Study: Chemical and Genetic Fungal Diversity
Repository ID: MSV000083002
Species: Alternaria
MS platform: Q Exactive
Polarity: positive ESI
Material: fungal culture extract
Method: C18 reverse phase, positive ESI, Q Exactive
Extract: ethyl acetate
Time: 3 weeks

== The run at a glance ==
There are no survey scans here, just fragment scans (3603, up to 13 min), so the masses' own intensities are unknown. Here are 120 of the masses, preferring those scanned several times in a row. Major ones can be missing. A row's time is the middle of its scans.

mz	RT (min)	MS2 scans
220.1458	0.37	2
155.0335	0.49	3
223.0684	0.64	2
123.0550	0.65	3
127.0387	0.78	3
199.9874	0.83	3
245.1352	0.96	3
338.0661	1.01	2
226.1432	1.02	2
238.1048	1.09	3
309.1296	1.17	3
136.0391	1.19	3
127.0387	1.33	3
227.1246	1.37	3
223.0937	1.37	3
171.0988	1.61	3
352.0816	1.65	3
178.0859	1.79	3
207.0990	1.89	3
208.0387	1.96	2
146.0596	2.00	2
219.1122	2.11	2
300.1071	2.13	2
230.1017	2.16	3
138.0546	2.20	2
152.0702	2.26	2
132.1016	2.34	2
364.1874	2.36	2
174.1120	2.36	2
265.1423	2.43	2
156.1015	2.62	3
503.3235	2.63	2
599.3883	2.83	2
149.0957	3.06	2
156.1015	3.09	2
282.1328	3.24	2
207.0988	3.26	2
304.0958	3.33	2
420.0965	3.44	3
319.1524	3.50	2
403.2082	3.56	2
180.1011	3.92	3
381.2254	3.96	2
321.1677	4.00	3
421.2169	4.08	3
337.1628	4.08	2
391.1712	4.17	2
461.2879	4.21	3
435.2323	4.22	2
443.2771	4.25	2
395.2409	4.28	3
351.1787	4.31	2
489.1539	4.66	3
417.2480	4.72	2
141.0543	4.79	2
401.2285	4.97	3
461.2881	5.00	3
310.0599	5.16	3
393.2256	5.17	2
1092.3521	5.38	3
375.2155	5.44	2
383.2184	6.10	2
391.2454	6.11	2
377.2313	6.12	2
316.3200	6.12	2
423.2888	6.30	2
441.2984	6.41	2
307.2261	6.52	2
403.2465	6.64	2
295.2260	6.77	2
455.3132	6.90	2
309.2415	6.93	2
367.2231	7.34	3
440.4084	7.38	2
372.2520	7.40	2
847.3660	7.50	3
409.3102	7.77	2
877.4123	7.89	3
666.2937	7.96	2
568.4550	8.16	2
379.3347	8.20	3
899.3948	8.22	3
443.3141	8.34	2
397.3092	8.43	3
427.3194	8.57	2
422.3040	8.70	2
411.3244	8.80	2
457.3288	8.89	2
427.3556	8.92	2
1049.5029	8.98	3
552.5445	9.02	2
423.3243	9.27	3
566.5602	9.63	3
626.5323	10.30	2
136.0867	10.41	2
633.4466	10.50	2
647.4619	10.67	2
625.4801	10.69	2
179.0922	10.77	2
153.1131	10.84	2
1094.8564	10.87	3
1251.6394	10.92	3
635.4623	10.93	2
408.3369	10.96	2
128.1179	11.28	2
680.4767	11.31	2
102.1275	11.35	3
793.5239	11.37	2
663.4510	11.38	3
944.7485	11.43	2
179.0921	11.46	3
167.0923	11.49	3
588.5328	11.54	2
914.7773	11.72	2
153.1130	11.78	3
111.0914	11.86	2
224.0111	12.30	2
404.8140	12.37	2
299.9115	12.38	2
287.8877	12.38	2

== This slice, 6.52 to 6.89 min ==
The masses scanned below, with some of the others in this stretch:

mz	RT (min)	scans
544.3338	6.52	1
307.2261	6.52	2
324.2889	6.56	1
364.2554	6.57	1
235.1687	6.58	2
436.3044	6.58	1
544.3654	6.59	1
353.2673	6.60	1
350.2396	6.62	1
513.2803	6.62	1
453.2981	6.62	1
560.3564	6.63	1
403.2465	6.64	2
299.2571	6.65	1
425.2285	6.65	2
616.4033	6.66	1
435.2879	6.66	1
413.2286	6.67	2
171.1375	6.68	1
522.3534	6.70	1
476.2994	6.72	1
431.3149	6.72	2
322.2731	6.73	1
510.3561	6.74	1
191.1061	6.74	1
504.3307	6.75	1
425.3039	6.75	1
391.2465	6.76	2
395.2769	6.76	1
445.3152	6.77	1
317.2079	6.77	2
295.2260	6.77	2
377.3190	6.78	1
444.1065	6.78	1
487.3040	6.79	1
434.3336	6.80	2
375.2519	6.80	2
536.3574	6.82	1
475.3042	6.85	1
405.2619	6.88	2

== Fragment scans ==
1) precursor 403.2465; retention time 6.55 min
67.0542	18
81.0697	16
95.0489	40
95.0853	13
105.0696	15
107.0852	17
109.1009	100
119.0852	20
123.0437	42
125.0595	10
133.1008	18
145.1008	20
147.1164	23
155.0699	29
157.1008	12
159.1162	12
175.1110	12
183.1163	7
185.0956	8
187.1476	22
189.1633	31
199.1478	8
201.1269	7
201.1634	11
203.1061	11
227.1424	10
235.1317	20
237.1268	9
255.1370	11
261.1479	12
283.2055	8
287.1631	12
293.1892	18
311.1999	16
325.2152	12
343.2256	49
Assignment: Likely formula C24H34O5 ([M+H]+, ion C24H35O5+). Estimated probability 0.80. Class: Prenol lipids.
Peak formulas, by exact mass:
- m/z 67.0542 C5H7+
- m/z 81.0697 C6H9+
- m/z 95.0489 C6H7O+
- m/z 95.0853 C7H11+
- m/z 105.0696 C8H9+
- m/z 107.0852 C8H11+
- m/z 109.1009 C8H13+
- m/z 119.0852 C9H11+
- m/z 123.0437 C7H7O2+
- m/z 125.0595 C7H9O2+
- m/z 133.1008 C10H13+
- m/z 145.1008 C11H13+
- m/z 147.1164 C11H15+
- m/z 155.0699 C8H11O3+
- m/z 157.1008 C12H13+
- m/z 159.1162 C12H15+
- m/z 175.1110 C12H15O+
- m/z 183.1163 C14H15+
- m/z 185.0956 C13H13O+
- m/z 187.1476 C14H19+
- m/z 189.1633 C14H21+
- m/z 199.1478 C15H19+
- m/z 201.1269 C14H17O+
- m/z 201.1634 C15H21+
- m/z 203.1061 C13H15O2+
- m/z 227.1424 C16H19O+
- m/z 235.1317 C14H19O3+
- m/z 255.1370 C17H19O2+
- m/z 261.1479 C16H21O3+
- m/z 283.2055 C20H27O+
- m/z 287.1631 C18H23O3+
- m/z 293.1892 C21H25O+
- m/z 311.1999 C21H27O2+ loss of C3H8O3
- m/z 325.2152 C22H29O2+ loss of C2H6O3
- m/z 343.2256 C22H31O3+ loss of C2H4O2

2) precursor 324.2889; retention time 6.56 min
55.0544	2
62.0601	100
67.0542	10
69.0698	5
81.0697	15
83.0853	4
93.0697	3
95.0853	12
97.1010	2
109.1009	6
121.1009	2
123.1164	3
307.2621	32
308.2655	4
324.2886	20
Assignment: [M+H]+ of NAE 18:2, C20H37NO2. Estimated probability 0.96.
Peak formulas, by exact mass:
- m/z 62.0601 C2H8NO+
- m/z 67.0542 C5H7+
- m/z 69.0698 C5H9+
- m/z 81.0697 C6H9+
- m/z 83.0853 C6H11+
- m/z 95.0853 C7H11+
- m/z 109.1009 C8H13+
- m/z 307.2621 C20H35O2+ loss of NH3
- m/z 324.2886 C20H38NO2+ precursor

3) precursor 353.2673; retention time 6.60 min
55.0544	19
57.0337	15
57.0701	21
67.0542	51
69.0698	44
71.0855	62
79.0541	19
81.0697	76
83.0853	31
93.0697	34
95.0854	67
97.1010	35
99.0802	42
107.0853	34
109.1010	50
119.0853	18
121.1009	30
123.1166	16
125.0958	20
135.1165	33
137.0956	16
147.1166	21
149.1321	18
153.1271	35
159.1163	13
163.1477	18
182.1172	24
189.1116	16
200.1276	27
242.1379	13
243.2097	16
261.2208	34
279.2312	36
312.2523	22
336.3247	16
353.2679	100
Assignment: Composition C21H37O4+; not identified further. Estimated probability 1.00.
Peak formulas, by exact mass:
- m/z 55.0544 C4H7+
- m/z 57.0337 C3H5O+
- m/z 57.0701 C4H9+
- m/z 67.0542 C5H7+
- m/z 69.0698 C5H9+
- m/z 71.0855 C5H11+
- m/z 79.0541 C6H7+
- m/z 81.0697 C6H9+
- m/z 83.0853 C6H11+
- m/z 93.0697 C7H9+
- m/z 95.0854 C7H11+
- m/z 97.1010 C7H13+
- m/z 99.0802 C6H11O+
- m/z 107.0853 C8H11+
- m/z 109.1010 C8H13+
- m/z 119.0853 C9H11+
- m/z 123.1166 C9H15+
- m/z 125.0958 C8H13O+
- m/z 135.1165 C10H15+
- m/z 137.0956 C9H13O+
- m/z 147.1166 C11H15+
- m/z 149.1321 C11H17+
- m/z 153.1271 C10H17O+
- m/z 159.1163 C12H15+
- m/z 163.1477 C12H19+
- m/z 189.1116 C9H17O4+
- m/z 243.2097 C18H27+
- m/z 261.2208 C18H29O+ loss of C3H8O3
- m/z 279.2312 C18H31O2+ loss of C3H6O2
- m/z 353.2679 C21H37O4+ precursor

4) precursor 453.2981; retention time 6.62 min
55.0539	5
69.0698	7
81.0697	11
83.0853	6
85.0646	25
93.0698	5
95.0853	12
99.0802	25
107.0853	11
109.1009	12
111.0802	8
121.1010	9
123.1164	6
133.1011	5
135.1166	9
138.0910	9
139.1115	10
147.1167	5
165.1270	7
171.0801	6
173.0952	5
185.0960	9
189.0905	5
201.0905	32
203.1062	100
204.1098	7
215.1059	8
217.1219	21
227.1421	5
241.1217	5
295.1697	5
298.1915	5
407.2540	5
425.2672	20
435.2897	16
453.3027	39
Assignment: Composition C29H41O4+; not identified further. Estimated probability 1.00.
Peak formulas, by exact mass:
- m/z 55.0539 C4H7+
- m/z 69.0698 C5H9+
- m/z 81.0697 C6H9+
- m/z 83.0853 C6H11+
- m/z 85.0646 C5H9O+
- m/z 93.0698 C7H9+
- m/z 95.0853 C7H11+
- m/z 99.0802 C6H11O+
- m/z 107.0853 C8H11+
- m/z 109.1009 C8H13+
- m/z 111.0802 C7H11O+
- m/z 123.1164 C9H15+
- m/z 133.1011 C10H13+
- m/z 135.1166 C10H15+
- m/z 139.1115 C9H15O+
- m/z 147.1167 C11H15+
- m/z 165.1270 C11H17O+
- m/z 171.0801 C12H11O+
- m/z 173.0952 C12H13O+
- m/z 185.0960 C13H13O+
- m/z 189.0905 C12H13O2+
- m/z 201.0905 C13H13O2+
- m/z 203.1062 C13H15O2+
- m/z 215.1059 C14H15O2+
- m/z 217.1219 C14H17O2+
- m/z 227.1421 C16H19O+
- m/z 241.1217 C16H17O2+
- m/z 425.2672 C27H37O4+ loss of C2H4
- m/z 435.2897 C29H39O3+ loss of H2O
- m/z 453.3027 C29H41O4+ precursor

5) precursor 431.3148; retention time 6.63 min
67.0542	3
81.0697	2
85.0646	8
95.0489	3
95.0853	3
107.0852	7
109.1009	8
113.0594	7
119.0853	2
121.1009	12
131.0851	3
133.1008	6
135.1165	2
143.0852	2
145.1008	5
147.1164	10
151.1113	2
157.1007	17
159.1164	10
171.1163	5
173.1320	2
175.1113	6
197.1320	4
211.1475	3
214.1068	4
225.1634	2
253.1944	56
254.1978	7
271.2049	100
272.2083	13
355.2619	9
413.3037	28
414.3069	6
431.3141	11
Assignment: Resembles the [M+H]+ spectrum of diosgenin (CC1CCC2(OC1)OC1CC3C4CC=C5CC(O)CCC5(C)C4CCC3(C)C1C2C, m/z 415.3207); the precursor differs by +O. Likely C27H42O4, observed as [M+H]+. Most simply an extra oxygen (hydroxylated or oxidized form), position undetermined. The scaffold is a hypothesis.
Peak formulas, by exact mass:
- m/z 81.0697 C6H9+
- m/z 95.0489 C6H7O+
- m/z 95.0853 C7H11+
- m/z 107.0852 C8H11+
- m/z 109.1009 C8H13+
- m/z 119.0853 C9H11+
- m/z 131.0851 C10H11+
- m/z 133.1008 C10H13+
- m/z 135.1165 C10H15+
- m/z 143.0852 C11H11+
- m/z 145.1008 C11H13+
- m/z 147.1164 C11H15+
- m/z 151.1113 C10H15O+
- m/z 157.1007 C12H13+
- m/z 159.1164 C12H15+
- m/z 171.1163 C13H15+
- m/z 173.1320 C13H17+
- m/z 175.1113 C12H15O+
- m/z 197.1320 C15H17+
- m/z 211.1475 C16H19+
- m/z 225.1634 C17H21+
- m/z 253.1944 C19H25+
- m/z 271.2049 C19H27O+
- m/z 431.3141 C27H43O4+ precursor

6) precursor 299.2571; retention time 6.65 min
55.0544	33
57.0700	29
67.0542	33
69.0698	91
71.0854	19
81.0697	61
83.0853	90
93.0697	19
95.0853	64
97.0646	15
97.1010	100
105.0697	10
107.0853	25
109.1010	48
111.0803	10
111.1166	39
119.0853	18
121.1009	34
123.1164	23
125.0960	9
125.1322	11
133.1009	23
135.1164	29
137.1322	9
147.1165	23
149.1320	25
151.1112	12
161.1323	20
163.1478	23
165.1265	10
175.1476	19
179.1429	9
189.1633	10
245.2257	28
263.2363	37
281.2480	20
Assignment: Composition C18H35O3+; not identified further. Estimated probability 1.00.
Peak formulas, by exact mass:
- m/z 55.0544 C4H7+
- m/z 57.0700 C4H9+
- m/z 67.0542 C5H7+
- m/z 69.0698 C5H9+
- m/z 71.0854 C5H11+
- m/z 81.0697 C6H9+
- m/z 83.0853 C6H11+
- m/z 93.0697 C7H9+
- m/z 95.0853 C7H11+
- m/z 97.0646 C6H9O+
- m/z 97.1010 C7H13+
- m/z 105.0697 C8H9+
- m/z 107.0853 C8H11+
- m/z 109.1010 C8H13+
- m/z 111.0803 C7H11O+
- m/z 111.1166 C8H15+
- m/z 119.0853 C9H11+
- m/z 123.1164 C9H15+
- m/z 125.0960 C8H13O+
- m/z 125.1322 C9H17+
- m/z 133.1009 C10H13+
- m/z 135.1164 C10H15+
- m/z 137.1322 C10H17+
- m/z 147.1165 C11H15+
- m/z 149.1320 C11H17+
- m/z 151.1112 C10H15O+
- m/z 161.1323 C12H17+
- m/z 163.1478 C12H19+
- m/z 245.2257 C18H29+ loss of 3 H2O
- m/z 263.2363 C18H31O+ loss of 2 H2O

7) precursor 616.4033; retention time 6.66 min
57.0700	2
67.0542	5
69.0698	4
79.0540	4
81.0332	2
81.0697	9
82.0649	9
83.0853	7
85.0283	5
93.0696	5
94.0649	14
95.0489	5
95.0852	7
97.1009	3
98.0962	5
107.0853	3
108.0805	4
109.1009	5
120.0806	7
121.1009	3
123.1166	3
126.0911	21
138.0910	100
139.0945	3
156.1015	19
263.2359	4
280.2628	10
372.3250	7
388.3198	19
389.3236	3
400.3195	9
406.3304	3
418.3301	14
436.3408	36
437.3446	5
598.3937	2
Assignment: Composition C32H58NO10+; not identified further. Estimated probability 0.92.
Peak formulas, by exact mass:
- m/z 67.0542 C5H7+
- m/z 79.0540 C6H7+
- m/z 81.0697 C6H9+
- m/z 82.0649 C5H8N+
- m/z 83.0853 C6H11+
- m/z 85.0283 C4H5O2+
- m/z 93.0696 C7H9+
- m/z 94.0649 C6H8N+
- m/z 95.0489 C6H7O+
- m/z 95.0852 C7H11+
- m/z 98.0962 C6H12N+
- m/z 108.0805 C7H10N+
- m/z 109.1009 C8H13+
- m/z 120.0806 C8H10N+
- m/z 126.0911 C7H12NO+
- m/z 138.0910 C8H12NO+
- m/z 156.1015 C8H14NO2+
- m/z 280.2628 C18H34NO+
- m/z 372.3250 C25H42NO+
- m/z 388.3198 C25H42NO2+
- m/z 418.3301 C26H44NO3+
- m/z 436.3408 C26H46NO4+

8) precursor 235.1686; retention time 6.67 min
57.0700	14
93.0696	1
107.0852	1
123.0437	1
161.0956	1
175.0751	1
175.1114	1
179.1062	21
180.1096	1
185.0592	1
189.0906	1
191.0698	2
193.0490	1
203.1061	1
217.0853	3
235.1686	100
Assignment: Likely formula C15H22O2 ([M+H]+, ion C15H23O2+). Estimated probability 0.95.
Possible structures for C15H22O2 [M+H]+ (probability):
- 3,5-Ditert-butyl-4-hydroxybenzaldehyde, CC(C)(C)c1cc(C=O)cc(C(C)(C)C)c1O 0.38
- 3,5-Di-tert-butylsalicylaldehyde, CC(C)(C)c1cc(C=O)c(O)c(C(C)(C)C)c1 0.19
- 3,5-Di-tert-butylbenzoic acid, CC(C)(C)c1cc(C(=O)O)cc(C(C)(C)C)c1 0.04
- other 0.39
Peak formulas, by exact mass:
- m/z 57.0700 C4H9+
- m/z 93.0696 C7H9+
- m/z 123.0437 C7H7O2+
- m/z 161.0956 C11H13O+ loss of C4H10O
- m/z 179.1062 C11H15O2+ loss of C4H8
- m/z 235.1686 C15H23O2+ precursor

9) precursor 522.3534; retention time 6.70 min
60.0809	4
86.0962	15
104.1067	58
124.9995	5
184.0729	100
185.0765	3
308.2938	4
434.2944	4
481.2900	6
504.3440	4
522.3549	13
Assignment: Fragments are those of a lysophosphatidylcholine. Mass fits LPC 18:1, C26H52NO7P, as [M+H]+.
Peak formulas, by exact mass:
- m/z 86.0962 C5H12N+
- m/z 104.1067 C5H14NO+
- m/z 124.9995 C2H6O4P+
- m/z 184.0729 C5H15NO4P+
- m/z 308.2938 C20H38NO+
- m/z 504.3440 C26H51NO6P+ loss of H2O
- m/z 522.3549 C26H53NO7P+ precursor

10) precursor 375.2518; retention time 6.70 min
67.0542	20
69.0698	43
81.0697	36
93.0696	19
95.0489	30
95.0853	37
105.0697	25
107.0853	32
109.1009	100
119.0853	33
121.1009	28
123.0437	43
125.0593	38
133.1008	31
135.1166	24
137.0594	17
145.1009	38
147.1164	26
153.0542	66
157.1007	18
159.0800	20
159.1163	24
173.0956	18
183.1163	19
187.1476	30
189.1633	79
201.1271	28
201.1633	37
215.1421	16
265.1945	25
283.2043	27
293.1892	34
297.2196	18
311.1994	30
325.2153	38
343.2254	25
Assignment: Composition C23H35O4+; not identified further. Estimated probability 0.99. Class: Prenol lipids.
Peak formulas, by exact mass:
- m/z 67.0542 C5H7+
- m/z 69.0698 C5H9+
- m/z 81.0697 C6H9+
- m/z 93.0696 C7H9+
- m/z 95.0489 C6H7O+
- m/z 95.0853 C7H11+
- m/z 105.0697 C8H9+
- m/z 107.0853 C8H11+
- m/z 109.1009 C8H13+
- m/z 119.0853 C9H11+
- m/z 123.0437 C7H7O2+
- m/z 125.0593 C7H9O2+
- m/z 133.1008 C10H13+
- m/z 135.1166 C10H15+
- m/z 137.0594 C8H9O2+
- m/z 145.1009 C11H13+
- m/z 147.1164 C11H15+
- m/z 153.0542 C8H9O3+
- m/z 157.1007 C12H13+
- m/z 159.0800 C11H11O+
- m/z 159.1163 C12H15+
- m/z 173.0956 C12H13O+
- m/z 183.1163 C14H15+
- m/z 187.1476 C14H19+
- m/z 189.1633 C14H21+
- m/z 201.1271 C14H17O+
- m/z 201.1633 C15H21+
- m/z 215.1421 C15H19O+
- m/z 265.1945 C20H25+
- m/z 283.2043 C20H27O+ loss of C3H8O3
- m/z 293.1892 C21H25O+
- m/z 297.2196 C21H29O+ loss of C2H6O3
- m/z 311.1994 C21H27O2+
- m/z 325.2153 C22H29O2+
- m/z 343.2254 C22H31O3+ loss of CH4O

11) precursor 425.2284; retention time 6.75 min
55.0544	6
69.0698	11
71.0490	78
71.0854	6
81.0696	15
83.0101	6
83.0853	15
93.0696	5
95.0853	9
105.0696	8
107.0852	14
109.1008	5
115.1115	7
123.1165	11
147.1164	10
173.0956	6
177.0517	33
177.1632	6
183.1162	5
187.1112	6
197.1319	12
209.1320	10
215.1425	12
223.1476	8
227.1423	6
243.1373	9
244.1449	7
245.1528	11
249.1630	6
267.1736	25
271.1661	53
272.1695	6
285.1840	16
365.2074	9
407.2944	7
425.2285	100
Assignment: Elutes with scan 1, and together they fit one molecule, C24H34O5, as [M+H]+ there and [M+Na]+ here. The ion is then C24H34NaO5+.
Peak formulas, by exact mass:
- m/z 55.0544 C4H7+
- m/z 69.0698 C5H9+
- m/z 71.0490 C4H7O+
- m/z 71.0854 C5H11+
- m/z 81.0696 C6H9+
- m/z 83.0101 C2H4NaO2+
- m/z 83.0853 C6H11+
- m/z 93.0696 C7H9+
- m/z 95.0853 C7H11+
- m/z 105.0696 C8H9+
- m/z 107.0852 C8H11+
- m/z 109.1008 C8H13+
- m/z 115.1115 C7H15O+
- m/z 123.1165 C9H15+
- m/z 147.1164 C11H15+
- m/z 173.0956 C12H13O+
- m/z 177.0517 C8H10NaO3+
- m/z 177.1632 C13H21+
- m/z 183.1162 C14H15+
- m/z 187.1112 C13H15O+
- m/z 197.1319 C15H17+
- m/z 209.1320 C16H17+
- m/z 215.1425 C15H19O+
- m/z 223.1476 C17H19+
- m/z 227.1423 C16H19O+
- m/z 243.1373 C16H19O2+
- m/z 245.1528 C16H21O2+
- m/z 249.1630 C19H21+
- m/z 267.1736 C19H23O+
- m/z 271.1661 C16H24NaO2+
- m/z 285.1840 C19H25O2+
- m/z 365.2074 C22H30NaO3+ loss of C2H4O2
- m/z 425.2285 C24H34NaO5+ precursor

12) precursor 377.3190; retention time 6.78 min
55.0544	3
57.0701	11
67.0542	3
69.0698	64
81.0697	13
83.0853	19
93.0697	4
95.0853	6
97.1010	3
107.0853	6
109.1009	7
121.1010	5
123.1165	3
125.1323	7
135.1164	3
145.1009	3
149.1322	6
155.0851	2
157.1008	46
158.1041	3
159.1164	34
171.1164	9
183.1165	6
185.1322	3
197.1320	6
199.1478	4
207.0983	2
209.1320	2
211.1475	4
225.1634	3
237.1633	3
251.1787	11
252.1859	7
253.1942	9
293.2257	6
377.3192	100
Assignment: Composition C28H41+; not identified further. Estimated probability 0.99.
Peak formulas, by exact mass:
- m/z 55.0544 C4H7+
- m/z 57.0701 C4H9+
- m/z 67.0542 C5H7+
- m/z 69.0698 C5H9+
- m/z 81.0697 C6H9+
- m/z 83.0853 C6H11+
- m/z 93.0697 C7H9+
- m/z 95.0853 C7H11+
- m/z 97.1010 C7H13+
- m/z 107.0853 C8H11+
- m/z 109.1009 C8H13+
- m/z 123.1165 C9H15+
- m/z 125.1323 C9H17+
- m/z 135.1164 C10H15+
- m/z 145.1009 C11H13+
- m/z 149.1322 C11H17+
- m/z 157.1008 C12H13+
- m/z 159.1164 C12H15+
- m/z 171.1164 C13H15+
- m/z 183.1165 C14H15+
- m/z 185.1322 C14H17+
- m/z 197.1320 C15H17+
- m/z 199.1478 C15H19+
- m/z 211.1475 C16H19+
- m/z 225.1634 C17H21+
- m/z 237.1633 C18H21+
- m/z 251.1787 C19H23+
- m/z 252.1859 C19H24+•
- m/z 253.1942 C19H25+
- m/z 293.2257 C22H29+ loss of C6H12
- m/z 377.3192 C28H41+ precursor

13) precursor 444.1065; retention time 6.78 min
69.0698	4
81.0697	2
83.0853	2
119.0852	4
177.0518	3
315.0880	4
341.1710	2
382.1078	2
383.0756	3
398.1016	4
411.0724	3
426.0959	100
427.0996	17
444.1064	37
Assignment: Likely formula C25H17NO7 ([M+H]+, ion C25H18NO7+). Estimated probability 0.73.
Possible structures for C25H17NO7 [M+H]+ (probability):
- COc1ccc2c3c(n(-c4ccc(O)c(C(=O)O)c4)c(=O)c2c1OC)-c1ccccc1C3=O 0.35
- other 0.65
Peak formulas, by exact mass:
- m/z 398.1016 C24H16NO5+ loss of CH2O2
- m/z 426.0959 C25H16NO6+ loss of H2O
- m/z 444.1064 C25H18NO7+ precursor

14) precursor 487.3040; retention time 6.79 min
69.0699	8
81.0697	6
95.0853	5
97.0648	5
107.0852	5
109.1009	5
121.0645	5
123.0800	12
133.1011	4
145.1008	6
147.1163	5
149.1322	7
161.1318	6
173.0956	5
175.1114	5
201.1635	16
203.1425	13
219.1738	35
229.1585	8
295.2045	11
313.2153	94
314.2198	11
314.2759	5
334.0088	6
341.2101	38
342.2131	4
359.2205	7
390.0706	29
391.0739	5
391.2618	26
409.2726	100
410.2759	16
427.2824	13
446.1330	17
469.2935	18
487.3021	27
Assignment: Composition C29H43O6+; not identified further. Estimated probability 1.00.
Peak formulas, by exact mass:
- m/z 69.0699 C5H9+
- m/z 81.0697 C6H9+
- m/z 95.0853 C7H11+
- m/z 97.0648 C6H9O+
- m/z 107.0852 C8H11+
- m/z 109.1009 C8H13+
- m/z 121.0645 C8H9O+
- m/z 123.0800 C8H11O+
- m/z 133.1011 C10H13+
- m/z 145.1008 C11H13+
- m/z 147.1163 C11H15+
- m/z 149.1322 C11H17+
- m/z 161.1318 C12H17+
- m/z 173.0956 C12H13O+
- m/z 175.1114 C12H15O+
- m/z 201.1635 C15H21+
- m/z 203.1425 C14H19O+
- m/z 219.1738 C15H23O+
- m/z 229.1585 C16H21O+
- m/z 295.2045 C21H27O+
- m/z 313.2153 C21H29O2+
- m/z 341.2101 C22H29O3+
- m/z 359.2205 C22H31O4+
- m/z 391.2618 C27H35O2+
- m/z 409.2726 C27H37O3+ loss of C2H6O3
- m/z 427.2824 C27H39O4+ loss of C2H4O2
- m/z 469.2935 C29H41O5+ loss of H2O
- m/z 487.3021 C29H43O6+ precursor

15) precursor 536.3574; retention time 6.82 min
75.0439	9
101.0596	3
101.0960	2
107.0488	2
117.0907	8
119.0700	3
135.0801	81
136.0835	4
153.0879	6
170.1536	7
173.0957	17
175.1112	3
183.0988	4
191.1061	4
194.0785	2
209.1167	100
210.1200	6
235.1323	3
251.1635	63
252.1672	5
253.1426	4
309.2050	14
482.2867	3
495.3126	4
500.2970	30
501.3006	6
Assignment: Likely formula C30H46O7 ([M+NH4]+, ion C30H50NO7+). Estimated probability 0.96. Class: Benzene and substituted derivatives.
Peak formulas, by exact mass:
- m/z 75.0439 C3H7O2+
- m/z 117.0907 C6H13O2+
- m/z 135.0801 C9H11O+
- m/z 170.1536 C10H20NO+
- m/z 173.0957 C12H13O+
- m/z 191.1061 C12H15O2+
- m/z 209.1167 C12H17O3+
- m/z 251.1635 C15H23O3+
- m/z 309.2050 C18H29O4+

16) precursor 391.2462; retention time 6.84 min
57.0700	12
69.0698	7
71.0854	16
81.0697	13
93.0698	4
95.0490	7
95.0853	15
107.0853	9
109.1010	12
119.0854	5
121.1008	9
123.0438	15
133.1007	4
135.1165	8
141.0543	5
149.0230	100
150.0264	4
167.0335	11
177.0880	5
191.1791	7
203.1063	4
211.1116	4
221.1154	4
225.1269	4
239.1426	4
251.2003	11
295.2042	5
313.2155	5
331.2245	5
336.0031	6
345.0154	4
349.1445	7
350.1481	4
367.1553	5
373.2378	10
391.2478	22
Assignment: Composition C23H35O5+; not identified further. Estimated probability 1.00. Class: Prenol lipids.
Peak formulas, by exact mass:
- m/z 57.0700 C4H9+
- m/z 69.0698 C5H9+
- m/z 71.0854 C5H11+
- m/z 81.0697 C6H9+
- m/z 93.0698 C7H9+
- m/z 95.0490 C6H7O+
- m/z 95.0853 C7H11+
- m/z 107.0853 C8H11+
- m/z 109.1010 C8H13+
- m/z 119.0854 C9H11+
- m/z 123.0438 C7H7O2+
- m/z 135.1165 C10H15+
- m/z 141.0543 C7H9O3+
- m/z 149.0230 C8H5O3+
- m/z 167.0335 C8H7O4+
- m/z 191.1791 C14H23+
- m/z 211.1116 C15H15O+
- m/z 251.2003 C16H27O2+
- m/z 295.2042 C21H27O+
- m/z 313.2155 C21H29O2+ loss of C2H6O3
- m/z 391.2478 C23H35O5+ precursor

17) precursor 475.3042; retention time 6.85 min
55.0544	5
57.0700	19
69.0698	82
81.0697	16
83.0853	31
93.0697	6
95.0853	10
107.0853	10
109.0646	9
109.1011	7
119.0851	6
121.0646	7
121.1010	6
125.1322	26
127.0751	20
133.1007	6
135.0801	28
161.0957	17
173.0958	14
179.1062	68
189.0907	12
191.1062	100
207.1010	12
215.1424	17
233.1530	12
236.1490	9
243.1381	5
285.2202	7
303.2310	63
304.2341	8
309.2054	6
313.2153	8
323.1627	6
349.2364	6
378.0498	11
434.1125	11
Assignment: Composition C28H43O6+; not identified further. Estimated probability 0.94. Class: Prenol lipids.
Peak formulas, by exact mass:
- m/z 55.0544 C4H7+
- m/z 57.0700 C4H9+
- m/z 69.0698 C5H9+
- m/z 81.0697 C6H9+
- m/z 83.0853 C6H11+
- m/z 93.0697 C7H9+
- m/z 95.0853 C7H11+
- m/z 107.0853 C8H11+
- m/z 109.0646 C7H9O+
- m/z 109.1011 C8H13+
- m/z 119.0851 C9H11+
- m/z 121.0646 C8H9O+
- m/z 125.1322 C9H17+
- m/z 127.0751 C7H11O2+
- m/z 133.1007 C10H13+
- m/z 135.0801 C9H11O+
- m/z 161.0957 C11H13O+
- m/z 173.0958 C12H13O+
- m/z 179.1062 C11H15O2+
- m/z 189.0907 C12H13O2+
- m/z 191.1062 C12H15O2+
- m/z 207.1010 C12H15O3+
- m/z 215.1424 C15H19O+
- m/z 233.1530 C15H21O2+
- m/z 243.1381 C16H19O2+
- m/z 285.2202 C20H29O+
- m/z 303.2310 C20H31O2+
- m/z 309.2054 C18H29O4+
- m/z 313.2153 C21H29O2+
- m/z 349.2364 C21H33O4+

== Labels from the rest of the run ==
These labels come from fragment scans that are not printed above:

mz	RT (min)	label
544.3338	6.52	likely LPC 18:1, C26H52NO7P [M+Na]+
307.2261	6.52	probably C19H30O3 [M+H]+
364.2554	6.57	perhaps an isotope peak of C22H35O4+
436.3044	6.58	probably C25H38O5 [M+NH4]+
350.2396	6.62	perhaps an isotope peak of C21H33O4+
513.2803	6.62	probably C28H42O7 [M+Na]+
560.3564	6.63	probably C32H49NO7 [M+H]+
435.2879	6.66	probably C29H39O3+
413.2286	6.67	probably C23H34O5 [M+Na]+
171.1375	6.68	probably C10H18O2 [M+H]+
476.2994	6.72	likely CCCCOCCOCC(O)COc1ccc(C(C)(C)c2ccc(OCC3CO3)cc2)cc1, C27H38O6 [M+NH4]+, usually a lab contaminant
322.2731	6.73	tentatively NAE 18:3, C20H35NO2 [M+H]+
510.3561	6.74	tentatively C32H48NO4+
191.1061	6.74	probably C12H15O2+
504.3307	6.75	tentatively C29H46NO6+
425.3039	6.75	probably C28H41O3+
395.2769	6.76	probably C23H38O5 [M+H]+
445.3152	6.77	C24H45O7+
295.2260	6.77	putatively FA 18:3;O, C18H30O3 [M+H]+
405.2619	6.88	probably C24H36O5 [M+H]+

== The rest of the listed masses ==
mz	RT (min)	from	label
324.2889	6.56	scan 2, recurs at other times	NAE 18:2, C20H37NO2 [M+H]+ (perhaps background, or a peak's tail)
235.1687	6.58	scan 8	probably C15H22O2 [M+H]+
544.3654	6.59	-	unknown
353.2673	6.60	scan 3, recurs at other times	C21H37O4+ (perhaps background, or a peak's tail)
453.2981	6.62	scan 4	C29H41O4+
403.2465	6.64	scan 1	probably C24H34O5 [M+H]+
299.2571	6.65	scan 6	C18H35O3+
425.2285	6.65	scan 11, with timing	probably [M+Na]+ of the molecule that gives 403.2465 (C24H34O5)
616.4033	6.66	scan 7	C32H58NO10+
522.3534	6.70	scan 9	LPC 18:1, C26H52NO7P [M+H]+
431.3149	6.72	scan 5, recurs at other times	probably C27H42O4 [M+H]+ (perhaps background, or a peak's tail)
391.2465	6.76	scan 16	C23H35O5+
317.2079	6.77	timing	probably [M+Na]+ of the molecule that gives 295.2260 (putatively FA 18:3;O)
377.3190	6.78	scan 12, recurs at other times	C28H41+ (perhaps background, or a peak's tail)
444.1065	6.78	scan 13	probably C25H17NO7 [M+H]+
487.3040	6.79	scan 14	C29H43O6+
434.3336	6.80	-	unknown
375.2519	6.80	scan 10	C23H35O4+
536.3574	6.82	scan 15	probably C30H46O7 [M+NH4]+
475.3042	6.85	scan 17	C28H43O6+

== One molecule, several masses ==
- At 6.64 min, 2 masses probably come from one molecule, C24H34O5: 403.2465 [M+H]+ and 425.2285 [M+Na]+.
- At 6.77 min, 2 masses probably come from one molecule, putatively FA 18:3;O (C18H30O3): 295.2260 [M+H]+ and 317.2079 [M+Na]+.